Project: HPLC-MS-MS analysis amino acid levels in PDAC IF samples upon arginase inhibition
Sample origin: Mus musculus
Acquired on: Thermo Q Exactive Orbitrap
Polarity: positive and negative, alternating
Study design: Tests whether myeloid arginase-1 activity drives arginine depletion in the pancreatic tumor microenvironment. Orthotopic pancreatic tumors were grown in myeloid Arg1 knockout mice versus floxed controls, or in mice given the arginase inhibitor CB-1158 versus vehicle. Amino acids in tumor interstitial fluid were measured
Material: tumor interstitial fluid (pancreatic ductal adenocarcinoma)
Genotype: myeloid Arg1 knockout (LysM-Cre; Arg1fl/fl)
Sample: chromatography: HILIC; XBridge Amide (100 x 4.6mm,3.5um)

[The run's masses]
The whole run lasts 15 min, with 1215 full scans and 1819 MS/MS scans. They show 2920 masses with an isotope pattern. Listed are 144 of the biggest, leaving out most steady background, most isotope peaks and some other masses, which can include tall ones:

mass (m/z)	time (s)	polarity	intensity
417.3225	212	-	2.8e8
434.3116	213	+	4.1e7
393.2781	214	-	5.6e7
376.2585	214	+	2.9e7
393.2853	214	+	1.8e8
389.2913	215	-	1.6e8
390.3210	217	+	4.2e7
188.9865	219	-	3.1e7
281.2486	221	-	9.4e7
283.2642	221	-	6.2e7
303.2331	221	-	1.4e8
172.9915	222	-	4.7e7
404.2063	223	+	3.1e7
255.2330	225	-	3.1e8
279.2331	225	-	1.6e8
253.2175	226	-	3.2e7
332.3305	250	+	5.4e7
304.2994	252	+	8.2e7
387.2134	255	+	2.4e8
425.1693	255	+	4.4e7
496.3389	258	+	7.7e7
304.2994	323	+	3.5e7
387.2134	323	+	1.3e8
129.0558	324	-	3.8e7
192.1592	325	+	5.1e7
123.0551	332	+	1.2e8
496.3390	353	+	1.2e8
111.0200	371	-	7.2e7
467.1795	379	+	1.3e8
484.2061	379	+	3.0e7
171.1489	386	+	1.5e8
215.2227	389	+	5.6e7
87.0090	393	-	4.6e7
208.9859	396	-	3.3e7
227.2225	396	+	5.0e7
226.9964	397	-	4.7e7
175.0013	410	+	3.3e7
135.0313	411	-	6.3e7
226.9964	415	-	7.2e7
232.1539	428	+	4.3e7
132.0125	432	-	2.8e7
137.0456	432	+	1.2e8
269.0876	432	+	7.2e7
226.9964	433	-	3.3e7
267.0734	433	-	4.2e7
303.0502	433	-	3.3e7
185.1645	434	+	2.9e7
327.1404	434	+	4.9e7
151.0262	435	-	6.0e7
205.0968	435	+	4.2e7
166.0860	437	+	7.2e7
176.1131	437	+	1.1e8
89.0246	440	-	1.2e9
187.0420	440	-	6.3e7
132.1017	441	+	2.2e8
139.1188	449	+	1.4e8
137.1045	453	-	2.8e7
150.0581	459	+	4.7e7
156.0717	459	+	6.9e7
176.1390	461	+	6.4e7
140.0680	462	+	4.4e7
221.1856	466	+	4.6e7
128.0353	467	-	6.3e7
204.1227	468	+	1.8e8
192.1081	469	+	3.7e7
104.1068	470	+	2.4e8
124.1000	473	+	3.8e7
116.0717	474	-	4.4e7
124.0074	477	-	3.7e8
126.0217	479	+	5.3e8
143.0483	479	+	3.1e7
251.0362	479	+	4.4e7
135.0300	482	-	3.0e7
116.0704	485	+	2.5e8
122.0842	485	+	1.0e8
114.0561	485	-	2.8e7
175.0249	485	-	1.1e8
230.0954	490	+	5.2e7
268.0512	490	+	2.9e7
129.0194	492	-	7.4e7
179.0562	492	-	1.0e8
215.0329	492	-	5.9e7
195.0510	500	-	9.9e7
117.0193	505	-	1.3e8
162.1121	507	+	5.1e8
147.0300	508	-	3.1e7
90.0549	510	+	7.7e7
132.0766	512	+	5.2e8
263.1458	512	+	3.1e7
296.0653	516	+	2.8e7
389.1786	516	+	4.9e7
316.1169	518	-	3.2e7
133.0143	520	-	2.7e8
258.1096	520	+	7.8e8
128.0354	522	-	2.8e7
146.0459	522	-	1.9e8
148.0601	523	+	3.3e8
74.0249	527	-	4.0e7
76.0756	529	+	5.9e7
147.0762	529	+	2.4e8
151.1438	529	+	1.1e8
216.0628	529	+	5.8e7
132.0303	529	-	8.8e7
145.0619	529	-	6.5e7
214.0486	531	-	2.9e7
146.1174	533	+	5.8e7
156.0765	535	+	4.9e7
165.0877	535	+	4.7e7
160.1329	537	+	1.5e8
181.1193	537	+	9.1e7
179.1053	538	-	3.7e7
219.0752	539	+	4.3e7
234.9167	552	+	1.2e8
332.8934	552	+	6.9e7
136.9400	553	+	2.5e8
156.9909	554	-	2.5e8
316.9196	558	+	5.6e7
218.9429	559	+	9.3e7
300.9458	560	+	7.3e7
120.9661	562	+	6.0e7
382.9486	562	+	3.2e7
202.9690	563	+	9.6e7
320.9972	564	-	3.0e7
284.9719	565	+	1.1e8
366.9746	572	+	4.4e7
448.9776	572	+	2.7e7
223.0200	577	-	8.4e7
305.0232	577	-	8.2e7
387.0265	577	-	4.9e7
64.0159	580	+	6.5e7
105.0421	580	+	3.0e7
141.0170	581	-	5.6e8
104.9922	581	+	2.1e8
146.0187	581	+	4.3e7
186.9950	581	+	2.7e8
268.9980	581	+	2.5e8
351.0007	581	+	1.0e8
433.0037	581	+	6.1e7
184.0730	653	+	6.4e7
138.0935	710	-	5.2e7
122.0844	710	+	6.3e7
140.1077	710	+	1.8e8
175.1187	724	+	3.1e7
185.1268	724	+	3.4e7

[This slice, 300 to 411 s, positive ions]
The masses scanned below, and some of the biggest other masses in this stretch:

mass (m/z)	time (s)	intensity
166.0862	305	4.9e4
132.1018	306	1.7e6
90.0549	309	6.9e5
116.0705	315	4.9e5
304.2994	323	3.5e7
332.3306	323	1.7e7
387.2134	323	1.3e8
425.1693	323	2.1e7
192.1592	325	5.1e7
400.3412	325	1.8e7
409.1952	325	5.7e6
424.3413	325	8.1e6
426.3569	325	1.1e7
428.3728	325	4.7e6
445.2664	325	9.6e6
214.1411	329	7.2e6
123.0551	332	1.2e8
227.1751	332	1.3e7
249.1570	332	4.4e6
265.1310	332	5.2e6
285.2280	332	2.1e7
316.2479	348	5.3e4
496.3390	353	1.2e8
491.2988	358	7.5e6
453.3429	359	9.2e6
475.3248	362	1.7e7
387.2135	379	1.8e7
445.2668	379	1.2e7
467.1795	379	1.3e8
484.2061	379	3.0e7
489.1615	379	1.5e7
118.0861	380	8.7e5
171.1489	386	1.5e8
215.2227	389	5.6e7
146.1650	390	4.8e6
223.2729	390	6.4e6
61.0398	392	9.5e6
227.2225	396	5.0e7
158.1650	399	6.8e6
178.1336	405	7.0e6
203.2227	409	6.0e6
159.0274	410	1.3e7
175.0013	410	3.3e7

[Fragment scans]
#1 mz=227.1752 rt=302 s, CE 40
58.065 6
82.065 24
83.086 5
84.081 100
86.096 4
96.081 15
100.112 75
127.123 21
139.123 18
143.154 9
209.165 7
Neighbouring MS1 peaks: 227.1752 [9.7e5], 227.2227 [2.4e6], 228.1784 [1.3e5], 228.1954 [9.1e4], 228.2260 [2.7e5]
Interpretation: C12H23N2O2+; most likely C12H22N2O2 as [M+H]+. No structure assigned. The spectrum may be mixed.
Assigned peaks: 58.065 C3H8N+ (loss of C9H15NO2); 82.065 C5H8N+ (loss of C7H15NO2); 83.086 C6H11+ (loss of C6H12N2O2); 84.081 C5H10N+ (loss of C7H13NO2); 86.096 C5H12N+ (loss of C7H11NO2); 96.081 C6H10N+ (loss of C6H13NO2); 100.112 C6H14N+ (loss of C6H9NO2); 127.123 C7H15N2+ (loss of C5H8O2); 139.123 C8H15N2+ (loss of C4H8O2); 143.154 C8H19N2+ (loss of C4H4O2); 209.165 C12H21N2O+ (loss of H2O)

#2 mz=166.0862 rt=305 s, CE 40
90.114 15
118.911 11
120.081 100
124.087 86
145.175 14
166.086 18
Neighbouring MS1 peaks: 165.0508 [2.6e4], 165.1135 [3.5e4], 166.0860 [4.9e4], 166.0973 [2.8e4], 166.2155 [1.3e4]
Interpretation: C9H12NO2+; most likely C9H11NO2 as [M+H]+. No structure assigned.

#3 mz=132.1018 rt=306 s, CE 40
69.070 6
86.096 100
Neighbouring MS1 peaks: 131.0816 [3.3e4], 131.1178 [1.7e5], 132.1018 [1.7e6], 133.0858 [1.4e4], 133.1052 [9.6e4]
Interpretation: C6H14NO2+; most likely C6H13NO2 as [M+H]+. No structure assigned. Class: Carboxylic acids and derivatives.
Chance of each structure for C6H13NO2 [M+H]+: 0.36 Leucine, CC(C)CC(N)C(=O)O; 0.07 Isoleucine, CCC(C)C(N)C(=O)O; 0.04 Norleucine, CCCCC(N)C(=O)O; 0.53 not listed
Assigned peaks: 69.070 C5H9+ (loss of CH5NO2); 86.096 C5H12N+ (loss of CH2O2)

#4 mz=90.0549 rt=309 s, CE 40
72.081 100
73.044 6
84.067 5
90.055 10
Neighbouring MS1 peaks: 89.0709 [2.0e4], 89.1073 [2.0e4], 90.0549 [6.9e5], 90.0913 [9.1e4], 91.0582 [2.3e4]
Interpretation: Ion formula C3H8NO2+; adduct and structure open. Much of the strong signal is not assigned to this ion.

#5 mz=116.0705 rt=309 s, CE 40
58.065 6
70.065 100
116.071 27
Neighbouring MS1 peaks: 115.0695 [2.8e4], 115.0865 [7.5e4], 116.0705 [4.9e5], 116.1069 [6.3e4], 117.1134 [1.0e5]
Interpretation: C5H10NO2+; most likely C5H9NO2 as [M+H]+. No structure assigned.
Chance of each structure for C5H9NO2 [M+H]+: 0.36 Proline, O=C(O)C1CCCN1; 0.64 not listed
Assigned peaks: 58.065 C3H8N+ (loss of C2H2O2); 70.065 C4H8N+ (loss of CH2O2); 116.071 C5H10NO2+ precursor

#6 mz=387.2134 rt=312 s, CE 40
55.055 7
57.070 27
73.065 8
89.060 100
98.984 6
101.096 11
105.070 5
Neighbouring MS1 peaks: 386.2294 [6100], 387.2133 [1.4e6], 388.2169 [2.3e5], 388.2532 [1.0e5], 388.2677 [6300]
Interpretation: [M+H]+ of C16H35O8P; best candidate, uncertain: bis[2-(2-butoxyethoxy)ethyl] hydrogen phosphate, CCCCOCCOCCOP(=O)(O)OCCOCCOCCCC.
Chance of each structure for C16H35O8P [M+H]+: 0.70 bis[2-(2-butoxyethoxy)ethyl] hydrogen phosphate, CCCCOCCOCCOP(=O)(O)OCCOCCOCCCC; 0.30 not listed
Assigned peaks: 55.055 C4H7+; 57.070 C4H9+; 73.065 C4H9O+; 89.060 C4H9O2+; 98.984 H4O4P+; 101.096 C6H13O+; 105.070 C8H9+

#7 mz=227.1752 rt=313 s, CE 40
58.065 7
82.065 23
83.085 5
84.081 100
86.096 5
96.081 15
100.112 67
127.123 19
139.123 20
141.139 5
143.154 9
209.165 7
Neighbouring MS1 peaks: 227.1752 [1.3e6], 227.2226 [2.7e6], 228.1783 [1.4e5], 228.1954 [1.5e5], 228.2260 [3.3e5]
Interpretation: C12H23N2O2+; most likely C12H22N2O2 as [M+H]+. No structure assigned. The spectrum may be mixed.
Assigned peaks: 58.065 C3H8N+ (loss of C9H15NO2); 82.065 C5H8N+ (loss of C7H15NO2); 83.085 C6H11+ (loss of C6H12N2O2); 84.081 C5H10N+ (loss of C7H13NO2); 86.096 C5H12N+ (loss of C7H11NO2); 96.081 C6H10N+ (loss of C6H13NO2); 100.112 C6H14N+ (loss of C6H9NO2); 127.123 C7H15N2+ (loss of C5H8O2); 139.123 C8H15N2+ (loss of C4H8O2); 141.139 C8H17N2+ (loss of C4H6O2); 143.154 C8H19N2+ (loss of C4H4O2); 209.165 C12H21N2O+ (loss of H2O)

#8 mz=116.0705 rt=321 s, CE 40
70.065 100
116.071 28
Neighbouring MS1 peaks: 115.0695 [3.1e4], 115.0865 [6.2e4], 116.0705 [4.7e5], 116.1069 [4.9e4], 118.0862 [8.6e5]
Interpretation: C5H10NO2+; most likely C5H9NO2 as [M+H]+. No structure assigned. Class: Carboxylic acids and derivatives.
Chance of each structure for C5H9NO2 [M+H]+: 0.36 Proline, O=C(O)C1CCCN1; 0.64 not listed
Assigned peaks: 70.065 C4H8N+ (loss of CH2O2); 116.071 C5H10NO2+ precursor

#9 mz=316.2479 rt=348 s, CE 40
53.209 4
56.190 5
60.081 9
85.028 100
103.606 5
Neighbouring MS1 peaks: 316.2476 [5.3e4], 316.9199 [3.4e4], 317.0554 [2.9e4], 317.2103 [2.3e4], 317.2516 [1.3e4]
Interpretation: Ion formula C17H34NO4+; adduct and structure open.
Assigned peaks: 60.081 C3H10N+; 85.028 C4H5O2+

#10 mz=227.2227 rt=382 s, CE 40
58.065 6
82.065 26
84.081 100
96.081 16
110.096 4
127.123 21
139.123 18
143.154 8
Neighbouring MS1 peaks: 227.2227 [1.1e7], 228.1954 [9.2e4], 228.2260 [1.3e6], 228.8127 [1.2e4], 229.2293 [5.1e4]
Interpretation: C12H27N4+; most likely C12H26N4 as [M+H]+. No structure assigned.
Chance of each structure for C12H26N4 [M+H]+: 0.28 1,5,9,13-tetrazacyclohexadec-13-ene, C1=NCCCNCCCNCCCNCC1; 0.06 2-[4-(1,3-diazinan-2-yl)butyl]-1,3-diazinane, C1CNC(CCCCC2NCCCN2)NC1; 0.05 1,4,8,11-tetrazabicyclo[6.6.2]hexadecane, C1CNCCN2CCCNCCN(C1)CC2; 0.03 1-[4-(1,3-diazinan-2-yl)butyl]-1,3-diazinane, C1CNC(CCCCN2CCCNC2)NC1; 0.58 not listed
Assigned peaks: 58.065 C3H8N+ (loss of C9H19N3); 82.065 C5H8N+ (loss of C7H19N3); 84.081 C5H10N+ (loss of C7H17N3); 96.081 C6H10N+ (loss of C6H17N3); 110.096 C7H12N+ (loss of C5H15N3); 127.123 C7H15N2+ (loss of C5H12N2); 139.123 C8H15N2+ (loss of C4H12N2); 143.154 C8H19N2+ (loss of C4H8N2)

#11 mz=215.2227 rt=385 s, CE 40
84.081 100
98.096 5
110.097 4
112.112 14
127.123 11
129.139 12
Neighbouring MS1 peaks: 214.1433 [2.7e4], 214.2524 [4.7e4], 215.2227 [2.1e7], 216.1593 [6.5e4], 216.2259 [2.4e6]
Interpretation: C11H27N4+; most likely C11H26N4 as [M+H]+. No structure assigned.
Chance of each structure for C11H26N4 [M+H]+: 0.23 C=NCCCNCCCCNCCCN; 0.06 1,4,8,12-tetrazacyclopentadecane, C1CNCCCNCCNCCCNC1; 0.04 1,4,7,11-tetrazacyclopentadecane, C1CCNCCNCCNCCCNC1; 0.67 not listed
Assigned peaks: 84.081 C5H10N+ (loss of C6H17N3); 98.096 C6H12N+ (loss of C5H15N3); 110.097 C7H12N+; 112.112 C7H14N+ (loss of C4H13N3); 127.123 C7H15N2+ (loss of C4H12N2); 129.139 C7H17N2+ (loss of C4H10N2)

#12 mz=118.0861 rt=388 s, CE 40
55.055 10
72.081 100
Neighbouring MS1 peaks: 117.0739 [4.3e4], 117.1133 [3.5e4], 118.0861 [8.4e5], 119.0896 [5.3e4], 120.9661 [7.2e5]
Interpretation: Ion formula C5H12NO2+; adduct and structure open.
Assigned peaks: 55.055 C4H7+ (loss of CH5NO2); 72.081 C4H10N+ (loss of CH2O2)

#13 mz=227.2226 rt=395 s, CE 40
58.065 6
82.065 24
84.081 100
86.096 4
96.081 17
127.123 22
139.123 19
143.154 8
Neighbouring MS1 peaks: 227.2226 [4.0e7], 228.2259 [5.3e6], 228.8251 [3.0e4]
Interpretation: C12H27N4+; most likely C12H26N4 as [M+H]+. No structure assigned.
Chance of each structure for C12H26N4 [M+H]+: 0.28 1,5,9,13-tetrazacyclohexadec-13-ene, C1=NCCCNCCCNCCCNCC1; 0.06 2-[4-(1,3-diazinan-2-yl)butyl]-1,3-diazinane, C1CNC(CCCCC2NCCCN2)NC1; 0.05 1,4,8,11-tetrazabicyclo[6.6.2]hexadecane, C1CNCCN2CCCNCCN(C1)CC2; 0.03 1-[4-(1,3-diazinan-2-yl)butyl]-1,3-diazinane, C1CNC(CCCCN2CCCNC2)NC1; 0.58 not listed
Assigned peaks: 58.065 C3H8N+ (loss of C9H19N3); 82.065 C5H8N+ (loss of C7H19N3); 84.081 C5H10N+ (loss of C7H17N3); 86.096 C5H12N+ (loss of C7H15N3); 96.081 C6H10N+ (loss of C6H17N3); 127.123 C7H15N2+ (loss of C5H12N2); 139.123 C8H15N2+ (loss of C4H12N2); 143.154 C8H19N2+ (loss of C4H8N2)

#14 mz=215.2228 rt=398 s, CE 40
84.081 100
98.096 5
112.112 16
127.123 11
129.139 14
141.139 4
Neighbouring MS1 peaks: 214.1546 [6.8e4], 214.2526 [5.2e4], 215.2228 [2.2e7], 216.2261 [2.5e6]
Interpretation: C11H27N4+; most likely C11H26N4 as [M+H]+. No structure assigned. Class: Organonitrogen compounds.
Chance of each structure for C11H26N4 [M+H]+: 0.23 C=NCCCNCCCCNCCCN; 0.06 1,4,8,12-tetrazacyclopentadecane, C1CNCCCNCCNCCCNC1; 0.04 1,4,7,11-tetrazacyclopentadecane, C1CCNCCNCCNCCCNC1; 0.67 not listed
Assigned peaks: 84.081 C5H10N+ (loss of C6H17N3); 98.096 C6H12N+ (loss of C5H15N3); 112.112 C7H14N+ (loss of C4H13N3); 127.123 C7H15N2+ (loss of C4H12N2); 129.139 C7H17N2+ (loss of C4H10N2); 141.139 C8H17N2+ (loss of C3H10N2)

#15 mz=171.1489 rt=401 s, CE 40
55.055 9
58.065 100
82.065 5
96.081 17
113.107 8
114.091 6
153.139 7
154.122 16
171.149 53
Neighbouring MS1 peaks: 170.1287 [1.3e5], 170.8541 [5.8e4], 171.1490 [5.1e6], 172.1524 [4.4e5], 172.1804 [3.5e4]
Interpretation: C9H19N2O+; most likely C9H18N2O as [M+H]+. No structure assigned.
Chance of each structure for C9H18N2O [M+H]+: 0.38 CC1(C)CC(=NO)CC(C)(C)N1; 0.62 not listed
Assigned peaks: 55.055 C4H7+ (loss of C5H12N2O); 58.065 C3H8N+ (loss of C6H11NO); 82.065 C5H8N+ (loss of C4H11NO); 96.081 C6H10N+ (loss of C3H9NO); 113.107 C6H13N2+ (loss of C3H6O); 114.091 C6H12NO+ (loss of C3H7N); 153.139 C9H17N2+ (loss of H2O); 154.122 C9H16NO+ (loss of NH3); 171.149 C9H19N2O+ precursor

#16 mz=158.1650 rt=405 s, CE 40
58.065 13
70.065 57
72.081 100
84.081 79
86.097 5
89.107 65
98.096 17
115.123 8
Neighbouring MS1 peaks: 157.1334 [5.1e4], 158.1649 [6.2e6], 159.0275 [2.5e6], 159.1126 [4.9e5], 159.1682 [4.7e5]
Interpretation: C8H20N3+; most likely C8H19N3 as [M+H]+. No structure assigned. Class: Organonitrogen compounds.
Chance of each structure for C8H19N3 [M+H]+: 0.15 NCC=CCNCCCCN (in silico); 0.03 CNCCCNCC=CCN (in silico); 0.82 not listed
Assigned peaks: 58.065 C3H8N+ (loss of C5H12N2); 70.065 C4H8N+ (loss of C4H12N2); 72.081 C4H10N+ (loss of C4H10N2); 84.081 C5H10N+ (loss of C3H10N2); 86.097 C5H12N+ (loss of C3H8N2); 89.107 C4H13N2+ (loss of C4H7N); 98.096 C6H12N+ (loss of C2H8N2); 115.123 C6H15N2+ (loss of C2H5N)

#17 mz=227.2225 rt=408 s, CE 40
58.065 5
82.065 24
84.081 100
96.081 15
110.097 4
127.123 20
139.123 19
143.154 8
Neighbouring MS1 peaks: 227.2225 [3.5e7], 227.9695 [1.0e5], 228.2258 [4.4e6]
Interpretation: C12H27N4+; most likely C12H26N4 as [M+H]+. No structure assigned.
Chance of each structure for C12H26N4 [M+H]+: 0.28 1,5,9,13-tetrazacyclohexadec-13-ene, C1=NCCCNCCCNCCCNCC1; 0.06 2-[4-(1,3-diazinan-2-yl)butyl]-1,3-diazinane, C1CNC(CCCCC2NCCCN2)NC1; 0.05 1,4,8,11-tetrazabicyclo[6.6.2]hexadecane, C1CNCCN2CCCNCCN(C1)CC2; 0.03 1-[4-(1,3-diazinan-2-yl)butyl]-1,3-diazinane, C1CNC(CCCCN2CCCNC2)NC1; 0.58 not listed
Assigned peaks: 58.065 C3H8N+ (loss of C9H19N3); 82.065 C5H8N+ (loss of C7H19N3); 84.081 C5H10N+ (loss of C7H17N3); 96.081 C6H10N+ (loss of C6H17N3); 110.097 C7H12N+ (loss of C5H15N3); 127.123 C7H15N2+ (loss of C5H12N2); 139.123 C8H15N2+ (loss of C4H12N2); 143.154 C8H19N2+ (loss of C4H8N2)

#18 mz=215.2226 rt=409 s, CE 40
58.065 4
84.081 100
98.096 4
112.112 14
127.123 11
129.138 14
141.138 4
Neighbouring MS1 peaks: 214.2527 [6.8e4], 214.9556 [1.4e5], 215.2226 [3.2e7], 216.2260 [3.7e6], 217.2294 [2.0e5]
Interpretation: C11H27N4+; most likely C11H26N4 as [M+H]+. No structure assigned.
Chance of each structure for C11H26N4 [M+H]+: 0.23 C=NCCCNCCCCNCCCN; 0.06 1,4,8,12-tetrazacyclopentadecane, C1CNCCCNCCNCCCNC1; 0.04 1,4,7,11-tetrazacyclopentadecane, C1CCNCCNCCNCCCNC1; 0.67 not listed
Assigned peaks: 58.065 C3H8N+ (loss of C8H19N3); 84.081 C5H10N+ (loss of C6H17N3); 98.096 C6H12N+ (loss of C5H15N3); 112.112 C7H14N+ (loss of C4H13N3); 127.123 C7H15N2+ (loss of C4H12N2); 129.138 C7H17N2+ (loss of C4H10N2); 141.138 C8H17N2+ (loss of C3H10N2)

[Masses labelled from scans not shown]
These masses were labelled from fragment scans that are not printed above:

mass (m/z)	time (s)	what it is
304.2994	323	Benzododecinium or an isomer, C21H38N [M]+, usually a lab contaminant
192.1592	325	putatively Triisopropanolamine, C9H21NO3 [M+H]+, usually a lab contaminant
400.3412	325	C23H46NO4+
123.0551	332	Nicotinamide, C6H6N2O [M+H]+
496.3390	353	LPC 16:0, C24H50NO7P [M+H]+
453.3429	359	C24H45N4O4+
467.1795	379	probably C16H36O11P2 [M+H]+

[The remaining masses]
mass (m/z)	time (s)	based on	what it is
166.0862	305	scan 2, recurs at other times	probably C9H11NO2 [M+H]+ (perhaps background, or a peak's tail)
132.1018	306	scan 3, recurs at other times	probably C6H13NO2 [M+H]+ (perhaps background, or a peak's tail)
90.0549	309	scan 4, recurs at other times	probably C3H8NO2+ (the spectrum may be mixed) (perhaps background, or a peak's tail)
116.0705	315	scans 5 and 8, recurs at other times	probably C5H9NO2 [M+H]+ (perhaps background, or a peak's tail)
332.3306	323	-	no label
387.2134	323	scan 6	tentatively bis[2-(2-butoxyethoxy)ethyl] hydrogen phosphate, C16H35O8P [M+H]+, usually a lab contaminant
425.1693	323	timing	probably [M+K]+ of the molecule that gives 387.2134 (C16H35O8P), usually a lab contaminant
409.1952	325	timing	probably [M+Na]+ of the molecule that gives 387.2134 (C16H35O8P), usually a lab contaminant
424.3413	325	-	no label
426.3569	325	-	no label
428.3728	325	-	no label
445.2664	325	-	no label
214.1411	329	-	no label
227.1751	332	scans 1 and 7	probably C12H22N2O2 [M+H]+ (the spectrum may be mixed)
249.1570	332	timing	probably [M+Na]+ of the molecule that gives 227.1751 (C12H22N2O2)
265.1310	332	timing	probably [M+K]+ of the molecule that gives 227.1751 (C12H22N2O2)
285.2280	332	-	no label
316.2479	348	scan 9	C17H34NO4+
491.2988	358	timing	probably [M+K]+ of the molecule that gives 453.3429 (C24H44N4O4)
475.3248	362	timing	probably [M+Na]+ of the molecule that gives 453.3429 (C24H44N4O4)
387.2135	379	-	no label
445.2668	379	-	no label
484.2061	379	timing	probably [M+NH4]+ of the molecule that gives 467.1795 (C16H36O11P2)
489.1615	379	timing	probably [M+Na]+ of the molecule that gives 467.1795 (C16H36O11P2)
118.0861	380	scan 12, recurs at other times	C5H12NO2+ (perhaps background, or a peak's tail)
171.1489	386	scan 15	probably C9H18N2O [M+H]+
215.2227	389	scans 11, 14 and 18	probably C11H26N4 [M+H]+
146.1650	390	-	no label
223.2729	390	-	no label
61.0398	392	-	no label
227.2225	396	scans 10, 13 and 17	probably C12H26N4 [M+H]+
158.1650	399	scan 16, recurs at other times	probably C8H19N3 [M+H]+ (perhaps background, or a peak's tail)
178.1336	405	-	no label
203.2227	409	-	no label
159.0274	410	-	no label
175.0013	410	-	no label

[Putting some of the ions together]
- At 323 s, 3 masses probably come from one molecule, tentatively bis[2-(2-butoxyethoxy)ethyl] hydrogen phosphate (C16H35O8P), usually a lab contaminant: 387.2134 [M+H]+, 409.1952 [M+Na]+ and 425.1693 [M+K]+.
- At 332 s, 3 masses probably come from one molecule, C12H22N2O2: 227.1751 [M+H]+, 249.1570 [M+Na]+ and 265.1310 [M+K]+.
- At 359 s, 3 masses probably come from one molecule, C24H44N4O4: 453.3429 [M+H]+, 475.3248 [M+Na]+ and 491.2988 [M+K]+.
- At 379 s, 3 masses probably come from one molecule, C16H36O11P2: 467.1795 [M+H]+, 489.1615 [M+Na]+ and 484.2061 [M+NH4]+.